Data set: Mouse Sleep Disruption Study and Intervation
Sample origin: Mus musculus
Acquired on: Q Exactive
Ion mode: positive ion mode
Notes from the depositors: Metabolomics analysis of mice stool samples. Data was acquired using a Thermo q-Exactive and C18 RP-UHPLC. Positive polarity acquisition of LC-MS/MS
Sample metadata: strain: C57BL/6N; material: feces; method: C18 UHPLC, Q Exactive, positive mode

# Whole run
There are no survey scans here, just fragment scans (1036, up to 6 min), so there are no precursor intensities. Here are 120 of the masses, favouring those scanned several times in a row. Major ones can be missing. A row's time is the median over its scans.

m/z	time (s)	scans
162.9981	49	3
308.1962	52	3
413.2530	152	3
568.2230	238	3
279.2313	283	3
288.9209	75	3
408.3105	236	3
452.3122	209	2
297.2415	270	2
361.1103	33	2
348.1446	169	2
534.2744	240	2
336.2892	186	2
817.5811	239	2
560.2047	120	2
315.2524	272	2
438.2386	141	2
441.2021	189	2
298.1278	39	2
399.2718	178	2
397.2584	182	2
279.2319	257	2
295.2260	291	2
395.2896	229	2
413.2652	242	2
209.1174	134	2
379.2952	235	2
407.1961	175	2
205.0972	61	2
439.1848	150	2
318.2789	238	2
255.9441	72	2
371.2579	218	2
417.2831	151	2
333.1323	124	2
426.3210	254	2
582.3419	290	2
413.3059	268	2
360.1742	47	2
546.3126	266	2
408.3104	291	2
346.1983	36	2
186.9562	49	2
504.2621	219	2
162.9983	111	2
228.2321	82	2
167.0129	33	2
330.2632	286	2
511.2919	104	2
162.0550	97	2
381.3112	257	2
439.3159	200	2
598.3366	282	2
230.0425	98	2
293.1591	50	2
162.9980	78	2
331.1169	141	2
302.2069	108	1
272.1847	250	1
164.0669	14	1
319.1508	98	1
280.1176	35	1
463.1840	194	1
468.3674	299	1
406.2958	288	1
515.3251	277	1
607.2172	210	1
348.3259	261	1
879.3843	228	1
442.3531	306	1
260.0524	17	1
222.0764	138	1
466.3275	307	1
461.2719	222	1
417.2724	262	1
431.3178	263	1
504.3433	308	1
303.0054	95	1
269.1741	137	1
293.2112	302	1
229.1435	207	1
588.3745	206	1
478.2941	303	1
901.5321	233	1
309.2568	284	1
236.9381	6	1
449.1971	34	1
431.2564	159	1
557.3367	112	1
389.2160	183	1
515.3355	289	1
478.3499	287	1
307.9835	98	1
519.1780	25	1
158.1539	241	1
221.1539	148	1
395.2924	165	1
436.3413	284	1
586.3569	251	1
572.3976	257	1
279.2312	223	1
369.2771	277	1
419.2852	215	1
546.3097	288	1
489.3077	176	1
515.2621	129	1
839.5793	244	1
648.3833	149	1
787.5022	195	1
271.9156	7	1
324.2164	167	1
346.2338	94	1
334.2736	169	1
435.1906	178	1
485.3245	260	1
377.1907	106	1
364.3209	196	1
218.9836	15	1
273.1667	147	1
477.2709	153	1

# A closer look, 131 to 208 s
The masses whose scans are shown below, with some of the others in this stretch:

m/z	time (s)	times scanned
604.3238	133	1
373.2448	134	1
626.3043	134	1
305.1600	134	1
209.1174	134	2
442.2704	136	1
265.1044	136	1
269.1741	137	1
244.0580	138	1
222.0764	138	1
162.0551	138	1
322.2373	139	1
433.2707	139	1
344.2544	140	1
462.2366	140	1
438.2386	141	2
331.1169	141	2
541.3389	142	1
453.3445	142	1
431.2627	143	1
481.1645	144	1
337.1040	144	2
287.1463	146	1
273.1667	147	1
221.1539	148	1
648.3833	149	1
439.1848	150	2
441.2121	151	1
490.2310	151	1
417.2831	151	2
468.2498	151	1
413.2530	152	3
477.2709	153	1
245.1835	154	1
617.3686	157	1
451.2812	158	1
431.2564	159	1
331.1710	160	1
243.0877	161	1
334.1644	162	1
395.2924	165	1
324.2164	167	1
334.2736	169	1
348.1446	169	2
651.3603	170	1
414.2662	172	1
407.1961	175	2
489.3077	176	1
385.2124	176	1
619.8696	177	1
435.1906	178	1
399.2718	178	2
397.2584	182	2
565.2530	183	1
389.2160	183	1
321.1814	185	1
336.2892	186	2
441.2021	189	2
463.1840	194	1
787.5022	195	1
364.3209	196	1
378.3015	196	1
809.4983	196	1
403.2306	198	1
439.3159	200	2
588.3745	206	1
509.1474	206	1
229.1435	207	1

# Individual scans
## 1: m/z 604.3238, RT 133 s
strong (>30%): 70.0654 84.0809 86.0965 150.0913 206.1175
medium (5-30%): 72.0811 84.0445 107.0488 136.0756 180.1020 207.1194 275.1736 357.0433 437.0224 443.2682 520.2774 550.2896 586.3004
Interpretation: Best ion formula, uncertain: C34H47NNaO7+. Another ion of the same compound would help confirm this. (p = 0.62).
Peak formulas, by exact mass: 520.2774 = C30H41NaO6+•; 206.1175 = C12H16NO2+; 180.1020 = C10H14NO2+; 150.0913 = C9H12NO+; 136.0756 = C8H10NO+; 107.0488 = C7H7O+; 86.0965 = C5H12N+; 84.0809 = C5H10N+; 84.0445 = C4H6NO+; 72.0811 = C4H10N+; 70.0654 = C4H8N+

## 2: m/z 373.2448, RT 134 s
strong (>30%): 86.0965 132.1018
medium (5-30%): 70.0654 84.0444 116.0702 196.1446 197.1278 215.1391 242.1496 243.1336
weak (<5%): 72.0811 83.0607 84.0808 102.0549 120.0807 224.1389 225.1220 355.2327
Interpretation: Tentatively Gln-Leu-Ile, CCC(C)C(NC(=O)C(CC(C)C)NC(=O)C(N)CCC(N)=O)C(=O)O or a related isomer (C17H32N4O5, [M+H]+). (p = 0.51). Likely class: Carboxylic acids and derivatives.
Peak formulas, by exact mass: 355.2327 = C17H31N4O4+ loss of H2O; 243.1336 = C11H19N2O4+ loss of C6H14N2O; 242.1496 = C11H20N3O3+ loss of C6H13NO2; 225.1220 = C11H17N2O3+ loss of C6H16N2O2; 215.1391 = C10H19N2O3+ loss of C7H14N2O2; 197.1278 = C10H17N2O2+ loss of C7H16N2O3; 196.1446 = C10H18N3O+ loss of C7H15NO4; 132.1018 = C6H14NO2+; 116.0702 = C5H10NO2+; 102.0549 = C4H8NO2+; 86.0965 = C5H12N+; 84.0808 = C5H10N+; 84.0444 = C4H6NO+; 72.0811 = C4H10N+; 70.0654 = C4H8N+

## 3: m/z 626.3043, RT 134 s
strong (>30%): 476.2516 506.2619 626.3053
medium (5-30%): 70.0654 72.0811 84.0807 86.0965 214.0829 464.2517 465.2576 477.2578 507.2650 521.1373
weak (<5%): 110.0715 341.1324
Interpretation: Neutral losses: C6H10O5 to 464.2517. Small ions: 86.0965 C5H12N+, 84.0807 C5H10N+, 72.0811 C4H10N+, 70.0654 C4H8N+. Possible markers: 86.0965 (leucine or isoleucine immonium), 70.0654 (proline immonium). Tentative formulas, best first: C27H48NO15+, score 0.08.

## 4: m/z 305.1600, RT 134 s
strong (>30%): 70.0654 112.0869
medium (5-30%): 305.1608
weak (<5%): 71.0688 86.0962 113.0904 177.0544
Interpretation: Best ion formula, uncertain: C15H21N4O3+. (p = 0.54).
Ranked candidates for C15H20N4O3 [M+H]+: COc1cc(C=CC(=O)NC2CCCN2C(=N)N)ccc1O (in silico) (0.13); something else (0.87)
Peak formulas, by exact mass: 305.1608 = precursor; 112.0869 = C5H10N3+ loss of C10H11NO3; 70.0654 = C4H8N+

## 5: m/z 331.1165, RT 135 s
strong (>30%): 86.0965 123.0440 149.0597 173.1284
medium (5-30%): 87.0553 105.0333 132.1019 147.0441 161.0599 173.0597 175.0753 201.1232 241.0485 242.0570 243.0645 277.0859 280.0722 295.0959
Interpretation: Neutral losses: 2 H2O to 295.0959. Small ions: 87.0553 C3H7N2O+, 86.0965 C5H12N+. Possible markers: 86.0965 (leucine or isoleucine immonium).

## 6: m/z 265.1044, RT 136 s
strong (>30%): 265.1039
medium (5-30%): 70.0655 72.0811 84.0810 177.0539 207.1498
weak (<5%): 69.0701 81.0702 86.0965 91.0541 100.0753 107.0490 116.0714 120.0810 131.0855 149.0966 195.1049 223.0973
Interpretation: Small ions: 149.0966 C10H13O+, 120.0810 C8H10N+, 116.0714 C5H10NO2+, 91.0541 C7H7+, 86.0965 C5H12N+, 84.0810 C5H10N+, 81.0702 C6H9+, 72.0811 C4H10N+, 70.0655 C4H8N+, 69.0701 C5H9+. Possible markers: 120.0810 (phenylalanine immonium), 91.0541 (benzyl or tropylium), 86.0965 (leucine or isoleucine immonium).

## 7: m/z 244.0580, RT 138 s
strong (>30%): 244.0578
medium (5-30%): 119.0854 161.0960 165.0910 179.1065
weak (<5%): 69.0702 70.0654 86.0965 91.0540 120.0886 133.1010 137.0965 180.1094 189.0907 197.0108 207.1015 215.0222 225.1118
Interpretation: Best ion formula, uncertain: C11H11NNaO4+. Another ion of the same compound would help confirm this.

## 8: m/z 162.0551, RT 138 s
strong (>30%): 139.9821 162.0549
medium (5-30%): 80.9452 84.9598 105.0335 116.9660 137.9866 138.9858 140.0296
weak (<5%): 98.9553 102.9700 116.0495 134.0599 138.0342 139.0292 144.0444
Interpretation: Best ion formula, uncertain: C9H8NO2+. Possibly formed in the source. Much of the strong signal is not assigned to this ion.

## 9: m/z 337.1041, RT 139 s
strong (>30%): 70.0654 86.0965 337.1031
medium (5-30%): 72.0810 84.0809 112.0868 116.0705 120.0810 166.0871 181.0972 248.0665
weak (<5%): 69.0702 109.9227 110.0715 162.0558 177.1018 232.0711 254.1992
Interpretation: Small ions: 166.0871 C9H12NO2+, 120.0810 C8H10N+, 116.0705 C5H10NO2+, 86.0965 C5H12N+, 84.0809 C5H10N+, 72.0810 C4H10N+, 70.0654 C4H8N+, 69.0702 C5H9+. Possible markers: 120.0810 (phenylalanine immonium), 86.0965 (leucine or isoleucine immonium), 84.0809 (lysine or pipecolate immonium).

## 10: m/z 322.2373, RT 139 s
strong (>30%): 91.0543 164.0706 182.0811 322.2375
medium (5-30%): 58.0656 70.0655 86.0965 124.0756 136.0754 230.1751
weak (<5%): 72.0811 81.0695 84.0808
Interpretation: C19H32NO3+; most likely C19H32NO3 as [M]+. No structure assigned. (p = 0.72).
Ranked candidates for C19H32NO3 [M]+: C[N+](C)(CCCCCCCCC(O)C(=O)O)Cc1ccccc1 (in silico) (0.20); something else (0.80)
Peak formulas, by exact mass: 322.2375 = precursor; 230.1751 = C12H24NO3+ loss of C7H8; 182.0811 = C9H12NO3+ loss of C10H20; 164.0706 = C9H10NO2+ loss of C10H22O; 136.0754 = C8H10NO+ loss of C11H22O2; 124.0756 = C7H10NO+ loss of C12H22O2; 91.0543 = C7H7+; 86.0965 = C5H12N+; 84.0808 = C5H10N+; 70.0655 = C4H8N+; 58.0656 = C3H8N+

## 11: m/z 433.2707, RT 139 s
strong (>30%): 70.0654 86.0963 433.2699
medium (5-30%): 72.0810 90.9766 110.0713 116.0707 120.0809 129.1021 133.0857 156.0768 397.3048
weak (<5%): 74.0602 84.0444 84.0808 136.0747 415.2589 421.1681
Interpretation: Neutral losses: H2O to 415.2589. Small ions: 120.0809 C8H10N+, 116.0707 C5H10NO2+, 86.0963 C5H12N+, 84.0808 C5H10N+, 84.0444 C4H6NO+, 74.0602 C3H8NO+, 72.0810 C4H10N+, 70.0654 C4H8N+. Possible markers: 120.0809 (phenylalanine immonium), 86.0963 (leucine or isoleucine immonium), 70.0654 (proline immonium).

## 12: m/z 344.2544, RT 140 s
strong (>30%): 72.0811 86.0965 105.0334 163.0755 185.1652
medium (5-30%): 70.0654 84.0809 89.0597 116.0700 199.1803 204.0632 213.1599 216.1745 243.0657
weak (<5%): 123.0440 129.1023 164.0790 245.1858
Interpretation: C17H34N3O4+; most likely C17H33N3O4 as [M+H]+. No structure assigned. (p = 0.92). Likely class: Polypeptides.
Ranked candidates for C17H33N3O4 [M+H]+: Val-Ile-Ile, CCC(C)C(NC(=O)C(NC(=O)C(N)C(C)C)C(C)CC)C(=O)O (0.06); Val-Ile-Leu, CCC(C)C(NC(=O)C(N)C(C)C)C(=O)NC(CC(C)C)C(=O)O (0.04); Val-Leu-Ile, CCC(C)C(NC(=O)C(CC(C)C)NC(=O)C(N)C(C)C)C(=O)O (0.03); something else (0.87)
Peak formulas, by exact mass: 245.1858 = C12H25N2O3+ loss of C5H9NO; 216.1745 = C15H22N+; 213.1599 = C11H21N2O2+ loss of C6H13NO2; 199.1803 = C11H23N2O+ loss of C6H11NO3; 185.1652 = C10H21N2O+ loss of C7H13NO3; 163.0755 = C10H11O2+; 129.1023 = C6H13N2O+; 123.0440 = C7H7O2+; 116.0700 = C5H10NO2+; 105.0334 = C7H5O+; 86.0965 = C5H12N+; 84.0809 = C5H10N+; 72.0811 = C4H10N+; 70.0654 = C4H8N+

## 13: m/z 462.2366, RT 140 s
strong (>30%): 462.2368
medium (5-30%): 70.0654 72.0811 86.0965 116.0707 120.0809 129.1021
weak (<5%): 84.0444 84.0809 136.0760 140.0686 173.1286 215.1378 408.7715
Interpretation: C25H33N3NaO4+; most likely C25H33N3O4 as [M+Na]+. No structure assigned. Another ion of the same compound would help confirm this. (p = 0.77).
Peak formulas, by exact mass: 462.2368 = precursor; 173.1286 = C8H17N2O2+; 140.0686 = C5H11NNaO2+; 136.0760 = C8H10NO+; 129.1021 = C6H13N2O+; 120.0809 = C8H10N+; 116.0707 = C5H10NO2+; 86.0965 = C5H12N+; 84.0809 = C5H10N+; 84.0444 = C4H6NO+; 72.0811 = C4H10N+; 70.0654 = C4H8N+

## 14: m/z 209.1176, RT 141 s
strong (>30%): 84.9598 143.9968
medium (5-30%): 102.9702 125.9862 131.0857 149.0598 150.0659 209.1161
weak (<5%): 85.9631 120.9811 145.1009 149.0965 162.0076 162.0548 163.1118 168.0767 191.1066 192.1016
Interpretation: Ion formula C12H17O3+; adduct and structure open. A better scan would help confirm this. Much of the strong signal is not assigned to this ion.

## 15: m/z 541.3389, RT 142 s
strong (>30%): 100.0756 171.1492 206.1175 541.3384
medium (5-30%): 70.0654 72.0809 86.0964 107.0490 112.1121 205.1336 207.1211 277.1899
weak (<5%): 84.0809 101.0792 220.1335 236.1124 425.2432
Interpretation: C30H45N4O5+; most likely C30H44N4O5 as [M+H]+. No structure assigned. (p = 0.84). Likely class: Phenols.
Ranked candidates for C30H44N4O5 [M+H]+: CC(=O)NCCCNCCCCN(CCCNC(=O)CCc1ccc(O)cc1)C(=O)CCc1ccc(O)cc1 (in silico) (0.20); something else (0.80)
Peak formulas, by exact mass: 541.3384 = precursor; 277.1899 = C16H25N2O2+; 220.1335 = C13H18NO2+; 206.1175 = C12H16NO2+; 205.1336 = C12H17N2O+; 171.1492 = C9H19N2O+; 112.1121 = C7H14N+; 107.0490 = C7H7O+; 100.0756 = C5H10NO+; 86.0964 = C5H12N+; 72.0809 = C4H10N+; 70.0654 = C4H8N+

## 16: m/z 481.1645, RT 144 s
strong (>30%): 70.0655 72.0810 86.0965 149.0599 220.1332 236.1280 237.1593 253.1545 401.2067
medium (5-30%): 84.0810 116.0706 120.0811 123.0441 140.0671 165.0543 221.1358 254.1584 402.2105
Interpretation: C22H29N2O8S+; most likely C22H28N2O8S as [M+H]+. No structure assigned. (p = 0.85).
Peak formulas, by exact mass: 401.2067 = C22H29N2O5+ loss of SO3; 253.1545 = C13H21N2O3+; 237.1593 = C13H21N2O2+; 236.1280 = C13H18NO3+; 220.1332 = C13H18NO2+; 165.0543 = C9H9O3+; 149.0599 = C9H9O2+; 123.0441 = C7H7O2+; 120.0811 = C8H10N+; 116.0706 = C5H10NO2+; 86.0965 = C5H12N+; 84.0810 = C5H10N+; 72.0810 = C4H10N+; 70.0655 = C4H8N+

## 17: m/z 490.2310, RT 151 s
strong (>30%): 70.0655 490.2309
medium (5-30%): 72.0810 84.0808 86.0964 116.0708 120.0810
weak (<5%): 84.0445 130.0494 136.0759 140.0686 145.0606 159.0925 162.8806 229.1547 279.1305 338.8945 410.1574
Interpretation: Small ions: 145.0606 C5H9N2O3+, 136.0759 C8H10NO+, 130.0494 C5H8NO3+, 120.0810 C8H10N+, 116.0708 C5H10NO2+, 86.0964 C5H12N+, 84.0808 C5H10N+, 84.0445 C4H6NO+, 72.0810 C4H10N+, 70.0655 C4H8N+. Possible markers: 86.0964 (leucine or isoleucine immonium), 84.0808 (lysine or pipecolate immonium), 70.0655 (proline immonium).

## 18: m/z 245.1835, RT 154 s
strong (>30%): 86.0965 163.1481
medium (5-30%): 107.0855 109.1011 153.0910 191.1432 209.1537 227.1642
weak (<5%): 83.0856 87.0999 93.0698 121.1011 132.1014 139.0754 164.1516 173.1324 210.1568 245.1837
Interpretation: Not annotated.

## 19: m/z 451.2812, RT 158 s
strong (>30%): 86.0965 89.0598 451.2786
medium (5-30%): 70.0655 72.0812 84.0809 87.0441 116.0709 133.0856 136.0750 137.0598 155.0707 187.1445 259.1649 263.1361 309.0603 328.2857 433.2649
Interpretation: Small ions: 155.0707 C8H11O3+, 116.0709 C5H10NO2+, 89.0598 C4H9O2+, 87.0441 C4H7O2+, 86.0965 C5H12N+, 84.0809 C5H10N+, 72.0812 C4H10N+, 70.0655 C4H8N+. Possible markers: 89.0598 (polyethylene glycol unit), 86.0965 (leucine or isoleucine immonium), 84.0809 (lysine or pipecolate immonium).

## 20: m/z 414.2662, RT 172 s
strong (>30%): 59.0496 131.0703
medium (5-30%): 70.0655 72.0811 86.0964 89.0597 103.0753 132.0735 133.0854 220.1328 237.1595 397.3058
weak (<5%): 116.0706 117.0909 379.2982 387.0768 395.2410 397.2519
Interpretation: Tentative formulas, best first: C22H40NO4S+, score 0.55. Top candidate: [M+H]+ of C22H39NO4S. Assuming C22H40NO4S+: fragments: 220.1328 C13H18NO2+, 131.0703 C6H11O3+, 103.0753 C5H11O2+, 86.0964 C5H12N+, 72.0811 C4H10N+, 70.0655 C4H8N+, 59.0496 C3H7O+.

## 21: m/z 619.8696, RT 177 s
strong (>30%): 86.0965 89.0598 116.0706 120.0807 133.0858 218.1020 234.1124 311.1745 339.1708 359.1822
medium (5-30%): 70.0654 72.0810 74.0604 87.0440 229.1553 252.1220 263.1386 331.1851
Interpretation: Small ions: 120.0807 C8H10N+, 116.0706 C5H10NO2+, 89.0598 C4H9O2+, 87.0440 C4H7O2+, 86.0965 C5H12N+, 74.0604 C3H8NO+, 72.0810 C4H10N+, 70.0654 C4H8N+. Possible markers: 120.0807 (phenylalanine immonium), 89.0598 (polyethylene glycol unit), 86.0965 (leucine or isoleucine immonium).

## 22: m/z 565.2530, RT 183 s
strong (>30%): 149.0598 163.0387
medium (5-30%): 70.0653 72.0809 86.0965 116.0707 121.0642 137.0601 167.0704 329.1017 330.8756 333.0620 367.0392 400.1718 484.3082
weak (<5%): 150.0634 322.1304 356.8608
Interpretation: Small ions: 116.0707 C5H10NO2+, 86.0965 C5H12N+, 72.0809 C4H10N+, 70.0653 C4H8N+. Possible markers: 86.0965 (leucine or isoleucine immonium).

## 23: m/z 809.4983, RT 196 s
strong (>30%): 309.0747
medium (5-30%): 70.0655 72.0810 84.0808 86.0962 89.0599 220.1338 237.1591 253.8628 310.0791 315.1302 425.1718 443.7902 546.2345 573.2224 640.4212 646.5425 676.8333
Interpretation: Small ions: 89.0599 C4H9O2+, 86.0962 C5H12N+, 84.0808 C5H10N+, 72.0810 C4H10N+, 70.0655 C4H8N+.

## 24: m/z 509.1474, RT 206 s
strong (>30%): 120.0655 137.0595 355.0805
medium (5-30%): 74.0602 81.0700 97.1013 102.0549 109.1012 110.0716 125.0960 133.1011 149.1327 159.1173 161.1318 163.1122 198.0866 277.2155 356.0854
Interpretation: Small ions: 163.1122 C11H15O+, 161.1318 C12H17+, 159.1173 C12H15+, 149.1327 C11H17+, 133.1011 C10H13+, 120.0655 C4H10NO3+, 109.1012 C8H13+, 102.0549 C4H8NO2+, 97.1013 C7H13+, 81.0700 C6H9+, 74.0602 C3H8NO+.

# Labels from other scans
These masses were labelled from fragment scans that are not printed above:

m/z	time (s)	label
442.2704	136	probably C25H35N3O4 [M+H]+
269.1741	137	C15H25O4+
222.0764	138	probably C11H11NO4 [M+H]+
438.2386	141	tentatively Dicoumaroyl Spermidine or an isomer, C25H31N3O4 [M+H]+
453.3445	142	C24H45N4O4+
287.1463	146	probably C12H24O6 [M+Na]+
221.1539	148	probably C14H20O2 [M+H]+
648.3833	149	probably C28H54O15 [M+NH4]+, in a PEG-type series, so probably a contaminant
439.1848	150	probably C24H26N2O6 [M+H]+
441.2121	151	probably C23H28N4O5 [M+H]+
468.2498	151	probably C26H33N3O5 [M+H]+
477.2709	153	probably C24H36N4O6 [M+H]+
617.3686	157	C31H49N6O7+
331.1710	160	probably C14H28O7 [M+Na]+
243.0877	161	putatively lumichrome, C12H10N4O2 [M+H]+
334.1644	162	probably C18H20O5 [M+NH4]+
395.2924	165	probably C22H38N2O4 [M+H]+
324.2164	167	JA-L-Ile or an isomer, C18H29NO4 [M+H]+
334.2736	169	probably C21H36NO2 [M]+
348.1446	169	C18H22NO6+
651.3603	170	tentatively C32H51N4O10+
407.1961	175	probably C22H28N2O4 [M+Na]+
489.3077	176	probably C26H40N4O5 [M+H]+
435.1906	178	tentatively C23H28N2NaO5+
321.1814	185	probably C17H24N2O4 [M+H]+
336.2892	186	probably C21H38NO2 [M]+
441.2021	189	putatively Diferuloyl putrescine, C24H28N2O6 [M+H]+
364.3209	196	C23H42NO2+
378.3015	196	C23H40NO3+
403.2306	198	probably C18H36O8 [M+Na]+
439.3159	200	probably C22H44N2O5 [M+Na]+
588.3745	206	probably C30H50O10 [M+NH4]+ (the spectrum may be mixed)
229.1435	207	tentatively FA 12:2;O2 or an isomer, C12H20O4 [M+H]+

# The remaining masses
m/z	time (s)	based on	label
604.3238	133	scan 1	tentatively C34H47NNaO7+
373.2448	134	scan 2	tentatively Gln-Leu-Ile or an isomer, C17H32N4O5 [M+H]+
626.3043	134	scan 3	unassigned
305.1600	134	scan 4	tentatively C15H21N4O3+
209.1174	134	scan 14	probably C12H17O3+ (the spectrum may be mixed)
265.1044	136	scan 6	unassigned
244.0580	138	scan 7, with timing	probably [M+Na]+ of the molecule that gives 222.0764 (C11H11NO4)
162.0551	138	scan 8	tentatively C9H8NO2+ (the spectrum may be mixed)
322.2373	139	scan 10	probably C19H32NO3 [M]+
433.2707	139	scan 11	unassigned
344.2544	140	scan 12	probably C17H33N3O4 [M+H]+
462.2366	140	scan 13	probably C25H33N3O4 [M+Na]+
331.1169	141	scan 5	unassigned
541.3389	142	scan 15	probably C30H44N4O5 [M+H]+
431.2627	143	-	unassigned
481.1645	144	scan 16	probably C22H28N2O8S [M+H]+
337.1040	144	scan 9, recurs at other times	unassigned (perhaps background, or a peak's tail)
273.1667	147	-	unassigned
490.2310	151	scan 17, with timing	probably [M+Na]+ of the molecule that gives 468.2498 (C26H33N3O5)
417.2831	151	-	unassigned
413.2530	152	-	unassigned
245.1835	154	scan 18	unassigned
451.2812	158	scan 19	unassigned
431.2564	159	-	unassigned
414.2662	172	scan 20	unassigned
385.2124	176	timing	probably [M+H]+ of the molecule that gives 407.1961 (C22H28N2O4)
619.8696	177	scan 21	unassigned
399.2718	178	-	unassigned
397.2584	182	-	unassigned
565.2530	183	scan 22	unassigned
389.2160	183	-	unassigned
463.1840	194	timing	probably [M+Na]+ of the molecule that gives 441.2021 (putatively Diferuloyl putrescine)
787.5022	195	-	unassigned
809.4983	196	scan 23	unassigned
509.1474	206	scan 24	unassigned

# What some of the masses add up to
- At 138 s, 2 masses probably come from one molecule, C11H11NO4: 222.0764 [M+H]+ and 244.0580 [M+Na]+.
- At 151 s, 2 masses probably come from one molecule, C26H33N3O5: 468.2498 [M+H]+ and 490.2310 [M+Na]+.
- At 175 s, 2 masses probably come from one molecule, C22H28N2O4: 407.1961 [M+Na]+ and 385.2124 [M+H]+.
- At 189 s, 2 masses probably come from one molecule, putatively Diferuloyl putrescine (C24H28N2O6): 441.2021 [M+H]+ and 463.1840 [M+Na]+.